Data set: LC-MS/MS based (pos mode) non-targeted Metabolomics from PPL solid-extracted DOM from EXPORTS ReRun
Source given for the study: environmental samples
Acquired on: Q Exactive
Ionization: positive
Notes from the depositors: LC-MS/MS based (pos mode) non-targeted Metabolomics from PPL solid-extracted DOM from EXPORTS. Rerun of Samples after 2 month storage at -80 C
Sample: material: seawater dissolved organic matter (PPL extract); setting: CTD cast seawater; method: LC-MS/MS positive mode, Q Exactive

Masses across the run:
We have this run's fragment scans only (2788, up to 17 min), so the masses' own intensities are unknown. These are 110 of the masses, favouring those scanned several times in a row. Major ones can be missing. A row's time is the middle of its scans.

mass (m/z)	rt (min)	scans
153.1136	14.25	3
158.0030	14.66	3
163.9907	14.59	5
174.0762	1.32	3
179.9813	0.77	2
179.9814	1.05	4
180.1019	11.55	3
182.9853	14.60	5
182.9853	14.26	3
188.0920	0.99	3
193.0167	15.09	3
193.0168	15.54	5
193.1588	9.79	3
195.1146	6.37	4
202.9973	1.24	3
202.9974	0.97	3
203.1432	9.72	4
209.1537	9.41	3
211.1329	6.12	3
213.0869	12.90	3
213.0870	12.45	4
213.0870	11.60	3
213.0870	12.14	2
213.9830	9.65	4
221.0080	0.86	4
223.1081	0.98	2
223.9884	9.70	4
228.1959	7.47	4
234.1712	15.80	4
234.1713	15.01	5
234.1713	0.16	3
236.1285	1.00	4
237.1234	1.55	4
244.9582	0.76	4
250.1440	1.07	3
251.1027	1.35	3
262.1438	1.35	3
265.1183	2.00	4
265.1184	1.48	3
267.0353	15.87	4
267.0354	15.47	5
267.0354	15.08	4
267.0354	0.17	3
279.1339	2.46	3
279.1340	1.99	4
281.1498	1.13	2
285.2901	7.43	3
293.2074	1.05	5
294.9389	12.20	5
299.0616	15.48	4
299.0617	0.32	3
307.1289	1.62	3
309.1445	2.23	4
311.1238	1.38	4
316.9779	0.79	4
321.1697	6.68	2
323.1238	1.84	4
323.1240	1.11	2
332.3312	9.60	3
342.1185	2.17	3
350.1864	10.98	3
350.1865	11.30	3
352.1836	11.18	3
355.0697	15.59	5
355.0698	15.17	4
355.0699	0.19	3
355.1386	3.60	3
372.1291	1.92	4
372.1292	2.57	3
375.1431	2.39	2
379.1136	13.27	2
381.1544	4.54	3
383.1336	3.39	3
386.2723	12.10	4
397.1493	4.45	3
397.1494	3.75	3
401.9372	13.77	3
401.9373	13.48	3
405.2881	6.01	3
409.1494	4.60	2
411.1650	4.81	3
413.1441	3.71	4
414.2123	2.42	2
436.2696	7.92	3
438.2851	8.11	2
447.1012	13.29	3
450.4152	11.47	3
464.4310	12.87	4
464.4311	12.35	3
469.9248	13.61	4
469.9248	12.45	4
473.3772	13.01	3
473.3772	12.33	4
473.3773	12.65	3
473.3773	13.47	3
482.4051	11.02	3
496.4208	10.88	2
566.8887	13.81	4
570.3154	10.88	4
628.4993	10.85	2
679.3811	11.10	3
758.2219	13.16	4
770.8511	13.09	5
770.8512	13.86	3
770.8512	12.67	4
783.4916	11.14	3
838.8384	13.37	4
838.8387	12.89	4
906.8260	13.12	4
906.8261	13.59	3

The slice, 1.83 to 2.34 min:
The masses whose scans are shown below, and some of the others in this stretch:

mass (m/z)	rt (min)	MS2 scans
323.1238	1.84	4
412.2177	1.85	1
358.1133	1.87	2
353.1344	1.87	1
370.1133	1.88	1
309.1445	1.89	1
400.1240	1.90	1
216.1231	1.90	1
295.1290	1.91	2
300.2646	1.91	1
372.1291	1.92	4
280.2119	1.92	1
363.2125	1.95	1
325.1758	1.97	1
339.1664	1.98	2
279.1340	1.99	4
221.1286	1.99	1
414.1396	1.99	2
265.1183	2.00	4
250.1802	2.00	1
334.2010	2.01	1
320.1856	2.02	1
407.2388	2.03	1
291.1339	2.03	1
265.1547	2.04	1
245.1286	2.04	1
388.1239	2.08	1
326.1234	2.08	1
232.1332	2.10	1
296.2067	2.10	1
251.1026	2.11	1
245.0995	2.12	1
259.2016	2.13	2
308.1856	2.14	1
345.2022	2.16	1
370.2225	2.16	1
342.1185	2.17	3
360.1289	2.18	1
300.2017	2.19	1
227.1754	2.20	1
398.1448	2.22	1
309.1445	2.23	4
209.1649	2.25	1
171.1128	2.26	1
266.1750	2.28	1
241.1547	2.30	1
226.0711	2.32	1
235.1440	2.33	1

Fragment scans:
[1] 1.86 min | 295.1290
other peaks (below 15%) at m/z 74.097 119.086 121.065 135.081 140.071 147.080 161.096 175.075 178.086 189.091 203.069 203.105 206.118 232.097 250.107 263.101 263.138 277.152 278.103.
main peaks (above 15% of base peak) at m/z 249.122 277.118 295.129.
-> The ion is C14H19N2O5+. Estimated probability 0.98.
Assigned peaks: 295.129 precursor; 278.103 C14H16NO5+; 232.097 C13H14NO3+; 206.118 C12H16NO2+; 189.091 C12H13O2+; 178.086 C10H12NO2+; 175.075 C11H11O2+; 147.080 C10H11O+; 140.071 C7H10NO2+; 135.081 C9H11O+; 121.065 C8H9O+; 119.086 C9H11+; 74.097 C4H12N+

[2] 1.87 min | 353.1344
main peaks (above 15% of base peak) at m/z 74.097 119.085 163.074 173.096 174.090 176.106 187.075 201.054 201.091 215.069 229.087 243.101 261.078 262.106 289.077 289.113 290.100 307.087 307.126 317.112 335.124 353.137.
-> Best ion formula, uncertain: C16H21N2O7+.

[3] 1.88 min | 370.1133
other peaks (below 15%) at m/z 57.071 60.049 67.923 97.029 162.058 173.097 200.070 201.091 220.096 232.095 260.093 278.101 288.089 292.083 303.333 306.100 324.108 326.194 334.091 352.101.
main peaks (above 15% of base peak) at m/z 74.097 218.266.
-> C16H20NO9+; most likely C16H19NO9 as [M+H]+. No structure assigned. Estimated probability 0.72.
Assigned peaks: 324.108 C15H18NO7+; 292.083 C14H14NO6+; 201.091 C13H13O2+; 200.070 C12H10NO2+; 173.097 C12H13O+; 97.029 C5H5O2+; 74.097 C4H12N+; 57.071 C4H9+

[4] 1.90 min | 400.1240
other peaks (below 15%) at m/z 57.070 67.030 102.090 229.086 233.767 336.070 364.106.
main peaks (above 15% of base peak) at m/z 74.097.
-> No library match. No formula scored well. Low-mass fragments fit 74.097 C4H12N+, 57.070 C4H9+.

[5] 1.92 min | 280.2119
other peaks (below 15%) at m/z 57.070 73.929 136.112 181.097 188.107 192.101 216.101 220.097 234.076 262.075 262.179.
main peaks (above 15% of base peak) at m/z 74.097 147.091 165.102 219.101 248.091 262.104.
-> Best ion formula, uncertain: C13H30NO5+. The call may need more than this one scan.

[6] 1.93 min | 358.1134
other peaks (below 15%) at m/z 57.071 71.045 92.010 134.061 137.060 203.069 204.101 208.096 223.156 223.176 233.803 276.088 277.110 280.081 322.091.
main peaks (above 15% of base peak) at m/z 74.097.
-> Best ion formula, uncertain: C15H20NO9+. This scan alone may not settle the call. Estimated probability 0.88.
Assigned peaks: 280.081 C13H14NO6+; 276.088 C14H14NO5+; 137.060 C8H9O2+; 134.061 C8H8NO+; 74.097 C4H12N+; 57.071 C4H9+

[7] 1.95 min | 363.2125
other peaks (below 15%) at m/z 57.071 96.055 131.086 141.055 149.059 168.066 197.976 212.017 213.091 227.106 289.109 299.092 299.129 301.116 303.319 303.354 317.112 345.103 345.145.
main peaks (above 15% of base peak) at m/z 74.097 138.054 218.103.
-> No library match. Formula candidates: C16H31N2O7+ 0.10. Low-mass fragments fit 131.086 C10H11+, 74.097 C4H12N+.

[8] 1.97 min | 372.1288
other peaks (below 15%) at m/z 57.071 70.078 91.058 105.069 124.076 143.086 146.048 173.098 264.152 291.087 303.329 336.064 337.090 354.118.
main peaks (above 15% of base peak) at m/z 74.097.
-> Best ion formula, uncertain: C16H22NO9+. This scan alone may not settle the call. Estimated probability 0.79.
Assigned peaks: 291.087 C15H15O6+; 173.098 C12H13O+; 105.069 C8H9+; 57.071 C4H9+

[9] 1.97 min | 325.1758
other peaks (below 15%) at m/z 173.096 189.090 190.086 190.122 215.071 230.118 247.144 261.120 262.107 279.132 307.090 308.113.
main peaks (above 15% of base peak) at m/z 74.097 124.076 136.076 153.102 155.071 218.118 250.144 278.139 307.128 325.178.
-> Best ion formula, uncertain: C16H25N2O5+. Estimated probability 0.60.
Assigned peaks: 325.178 precursor; 278.139 C15H20NO4+; 262.107 C14H16NO4+; 250.144 C14H20NO3+; 247.144 C14H19N2O2+; 230.118 C14H16NO2+; 218.118 C13H16NO2+; 215.071 C13H11O3+; 190.086 C11H12NO2+; 155.071 C8H11O3+; 153.102 C8H13N2O+; 136.076 C8H10NO+; 124.076 C7H10NO+; 74.097 C4H12N+

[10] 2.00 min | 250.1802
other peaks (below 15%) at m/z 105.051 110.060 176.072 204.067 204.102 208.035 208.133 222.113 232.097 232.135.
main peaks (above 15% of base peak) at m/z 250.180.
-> Best ion formula, uncertain: C15H24NO2+.

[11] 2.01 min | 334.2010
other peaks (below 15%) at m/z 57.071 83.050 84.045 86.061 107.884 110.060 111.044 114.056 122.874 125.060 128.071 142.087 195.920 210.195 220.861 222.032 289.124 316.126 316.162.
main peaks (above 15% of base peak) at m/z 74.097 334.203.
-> C19H28NO4+; most likely C19H27NO4 as [M+H]+. No structure assigned. Estimated probability 0.80.
Assigned peaks: 334.203 precursor; 142.087 C7H12NO2+; 128.071 C6H10NO2+; 125.060 C7H9O2+; 114.056 C5H8NO2+; 111.044 C6H7O2+; 110.060 C6H8NO+; 86.061 C4H8NO+; 84.045 C4H6NO+; 83.050 C5H7O+; 74.097 C4H12N+; 57.071 C4H9+

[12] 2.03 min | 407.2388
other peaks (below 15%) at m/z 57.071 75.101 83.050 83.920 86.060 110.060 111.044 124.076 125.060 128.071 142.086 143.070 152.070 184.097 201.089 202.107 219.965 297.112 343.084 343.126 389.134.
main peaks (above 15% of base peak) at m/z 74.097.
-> C18H35N2O8+; most likely C9H17NO4 as [2M+H]+. No structure assigned. This ion alone may not settle the call. Estimated probability 0.78.
Assigned peaks: 202.107 C9H16NO4+; 184.097 C9H14NO3+; 142.086 C7H12NO2+; 128.071 C6H10NO2+; 125.060 C7H9O2+; 111.044 C6H7O2+; 86.060 C4H8NO+; 83.050 C5H7O+; 74.097 C4H12N+; 57.071 C4H9+

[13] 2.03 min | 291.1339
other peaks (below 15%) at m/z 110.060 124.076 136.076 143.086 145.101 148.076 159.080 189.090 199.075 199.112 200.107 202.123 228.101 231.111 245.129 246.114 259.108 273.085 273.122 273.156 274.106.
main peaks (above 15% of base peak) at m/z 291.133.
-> The ion is C15H19N2O4+. Estimated probability 0.98.
Assigned peaks: 291.133 precursor; 259.108 C14H15N2O3+; 246.114 C14H16NO3+; 245.129 C14H17N2O2+; 202.123 C13H16NO+; 200.107 C13H14NO+; 199.112 C14H15O+; 199.075 C13H11O2+; 148.076 C9H10NO+; 145.101 C11H13+; 143.086 C11H11+; 136.076 C8H10NO+; 124.076 C7H10NO+; 110.060 C6H8NO+

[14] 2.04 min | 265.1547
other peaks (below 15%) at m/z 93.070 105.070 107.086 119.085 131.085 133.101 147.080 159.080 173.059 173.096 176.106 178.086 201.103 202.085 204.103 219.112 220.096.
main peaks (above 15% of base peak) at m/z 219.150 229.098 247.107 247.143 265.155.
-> The ion is C14H21N2O3+. This scan alone may not settle the call.

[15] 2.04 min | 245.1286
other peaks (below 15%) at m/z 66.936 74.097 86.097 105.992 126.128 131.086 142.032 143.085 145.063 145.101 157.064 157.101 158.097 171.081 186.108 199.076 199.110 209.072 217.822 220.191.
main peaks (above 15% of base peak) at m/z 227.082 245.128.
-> Best ion formula, uncertain: C14H17N2O2+. This scan alone may not settle the call.

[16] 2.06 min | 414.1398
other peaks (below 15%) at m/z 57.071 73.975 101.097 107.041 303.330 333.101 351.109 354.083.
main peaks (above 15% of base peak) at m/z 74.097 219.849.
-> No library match. Formula candidates: C18H24NO10+ 0.36. Low-mass fragments fit 74.097 C4H12N+.

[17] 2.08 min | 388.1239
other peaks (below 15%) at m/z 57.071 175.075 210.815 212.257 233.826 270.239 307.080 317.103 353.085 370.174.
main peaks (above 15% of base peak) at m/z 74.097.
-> Best ion formula, uncertain: C16H22NO10+. This ion alone may not settle the call. Estimated probability 0.82.
Assigned peaks: 74.097 C4H12N+; 57.071 C4H9+

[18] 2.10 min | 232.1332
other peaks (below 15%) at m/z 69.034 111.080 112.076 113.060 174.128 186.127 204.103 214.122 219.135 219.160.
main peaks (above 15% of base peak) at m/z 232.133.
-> Best ion formula, uncertain: C14H18NO2+.

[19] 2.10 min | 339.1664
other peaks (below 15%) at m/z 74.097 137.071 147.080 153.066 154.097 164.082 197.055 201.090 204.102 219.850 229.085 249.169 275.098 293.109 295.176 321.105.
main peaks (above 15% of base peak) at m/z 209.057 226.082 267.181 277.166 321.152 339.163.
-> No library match. Formula candidates: C15H23N4O5+ 0.69. If right, neutral C15H22N4O5, [M+H]+. If C15H23N4O5+: fragments: 277.166 C14H21N4O2+, 226.082 C9H12N3O4+, 209.057 C9H9N2O4+, 204.102 C12H14NO2+, 197.055 C8H9N2O4+, 164.082 C8H10N3O+, 154.097 C7H12N3O+, 153.066 C7H9N2O2+, 147.080 C10H11O+, 137.071 C7H9N2O+, 74.097 C4H12N+.

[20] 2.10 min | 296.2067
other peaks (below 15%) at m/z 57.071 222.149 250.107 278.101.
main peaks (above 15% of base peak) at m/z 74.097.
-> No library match. Formula candidates: C13H30NO6+ 0.56. Low-mass fragments fit 74.097 C4H12N+, 57.071 C4H9+.

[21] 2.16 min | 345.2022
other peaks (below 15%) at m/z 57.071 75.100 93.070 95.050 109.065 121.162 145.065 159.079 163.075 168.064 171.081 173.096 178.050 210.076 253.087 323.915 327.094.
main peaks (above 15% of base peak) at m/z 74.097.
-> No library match. Formula candidates: C16H29N2O6+ 0.34. Low-mass fragments fit 145.065 C10H9O+, 109.065 C7H9O+, 95.050 C6H7O+, 74.097 C4H12N+, 57.071 C4H9+.

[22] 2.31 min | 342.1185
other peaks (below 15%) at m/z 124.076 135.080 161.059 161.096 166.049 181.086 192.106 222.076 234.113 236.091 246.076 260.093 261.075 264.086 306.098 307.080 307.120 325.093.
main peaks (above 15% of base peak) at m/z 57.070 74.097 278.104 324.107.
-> C15H20NO8+; most likely C15H19NO8 as [M+H]+. No structure assigned. Estimated probability 0.85.
Assigned peaks: 325.093 C15H17O8+; 306.098 C15H16NO6+; 278.104 C14H16NO5+; 260.093 C14H14NO4+; 246.076 C13H12NO4+; 234.113 C13H16NO3+; 222.076 C11H12NO4+; 181.086 C10H13O3+; 161.096 C11H13O+; 124.076 C7H10NO+; 74.097 C4H12N+; 57.070 C4H9+

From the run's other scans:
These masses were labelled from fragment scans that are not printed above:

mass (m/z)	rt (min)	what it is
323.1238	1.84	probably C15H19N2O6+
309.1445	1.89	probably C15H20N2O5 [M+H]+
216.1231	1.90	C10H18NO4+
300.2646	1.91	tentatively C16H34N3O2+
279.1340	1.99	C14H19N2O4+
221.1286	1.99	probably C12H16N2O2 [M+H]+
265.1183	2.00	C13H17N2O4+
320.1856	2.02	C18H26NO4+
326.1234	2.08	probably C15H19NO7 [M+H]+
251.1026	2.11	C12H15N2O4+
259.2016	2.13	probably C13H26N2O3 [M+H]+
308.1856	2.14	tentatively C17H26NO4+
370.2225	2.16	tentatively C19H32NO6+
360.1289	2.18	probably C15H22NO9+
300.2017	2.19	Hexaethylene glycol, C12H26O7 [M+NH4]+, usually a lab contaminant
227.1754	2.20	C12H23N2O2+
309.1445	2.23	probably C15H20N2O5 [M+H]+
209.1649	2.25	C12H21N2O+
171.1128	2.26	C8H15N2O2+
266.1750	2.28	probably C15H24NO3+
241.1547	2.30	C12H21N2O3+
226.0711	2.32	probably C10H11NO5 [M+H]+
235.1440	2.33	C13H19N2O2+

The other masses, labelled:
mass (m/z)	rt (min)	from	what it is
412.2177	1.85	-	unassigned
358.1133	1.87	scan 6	tentatively C15H20NO9+
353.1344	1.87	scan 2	tentatively C16H21N2O7+
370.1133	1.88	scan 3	probably C16H19NO9 [M+H]+
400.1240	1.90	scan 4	unassigned
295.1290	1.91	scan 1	C14H19N2O5+
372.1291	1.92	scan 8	tentatively C16H22NO9+
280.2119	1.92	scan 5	tentatively C13H30NO5+
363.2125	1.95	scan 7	unassigned
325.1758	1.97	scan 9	tentatively C16H25N2O5+
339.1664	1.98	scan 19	unassigned
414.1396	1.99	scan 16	unassigned
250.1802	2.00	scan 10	tentatively C15H24NO2+
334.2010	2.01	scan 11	probably C19H27NO4 [M+H]+
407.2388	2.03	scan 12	probably C9H17NO4 [2M+H]+
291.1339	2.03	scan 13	C15H19N2O4+
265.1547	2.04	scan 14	probably C14H21N2O3+
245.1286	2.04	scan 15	tentatively C14H17N2O2+
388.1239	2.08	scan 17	tentatively C16H22NO10+
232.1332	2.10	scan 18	tentatively C14H18NO2+
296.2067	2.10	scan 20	unassigned
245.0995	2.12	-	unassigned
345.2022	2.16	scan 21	unassigned
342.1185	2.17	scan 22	probably C15H19NO8 [M+H]+
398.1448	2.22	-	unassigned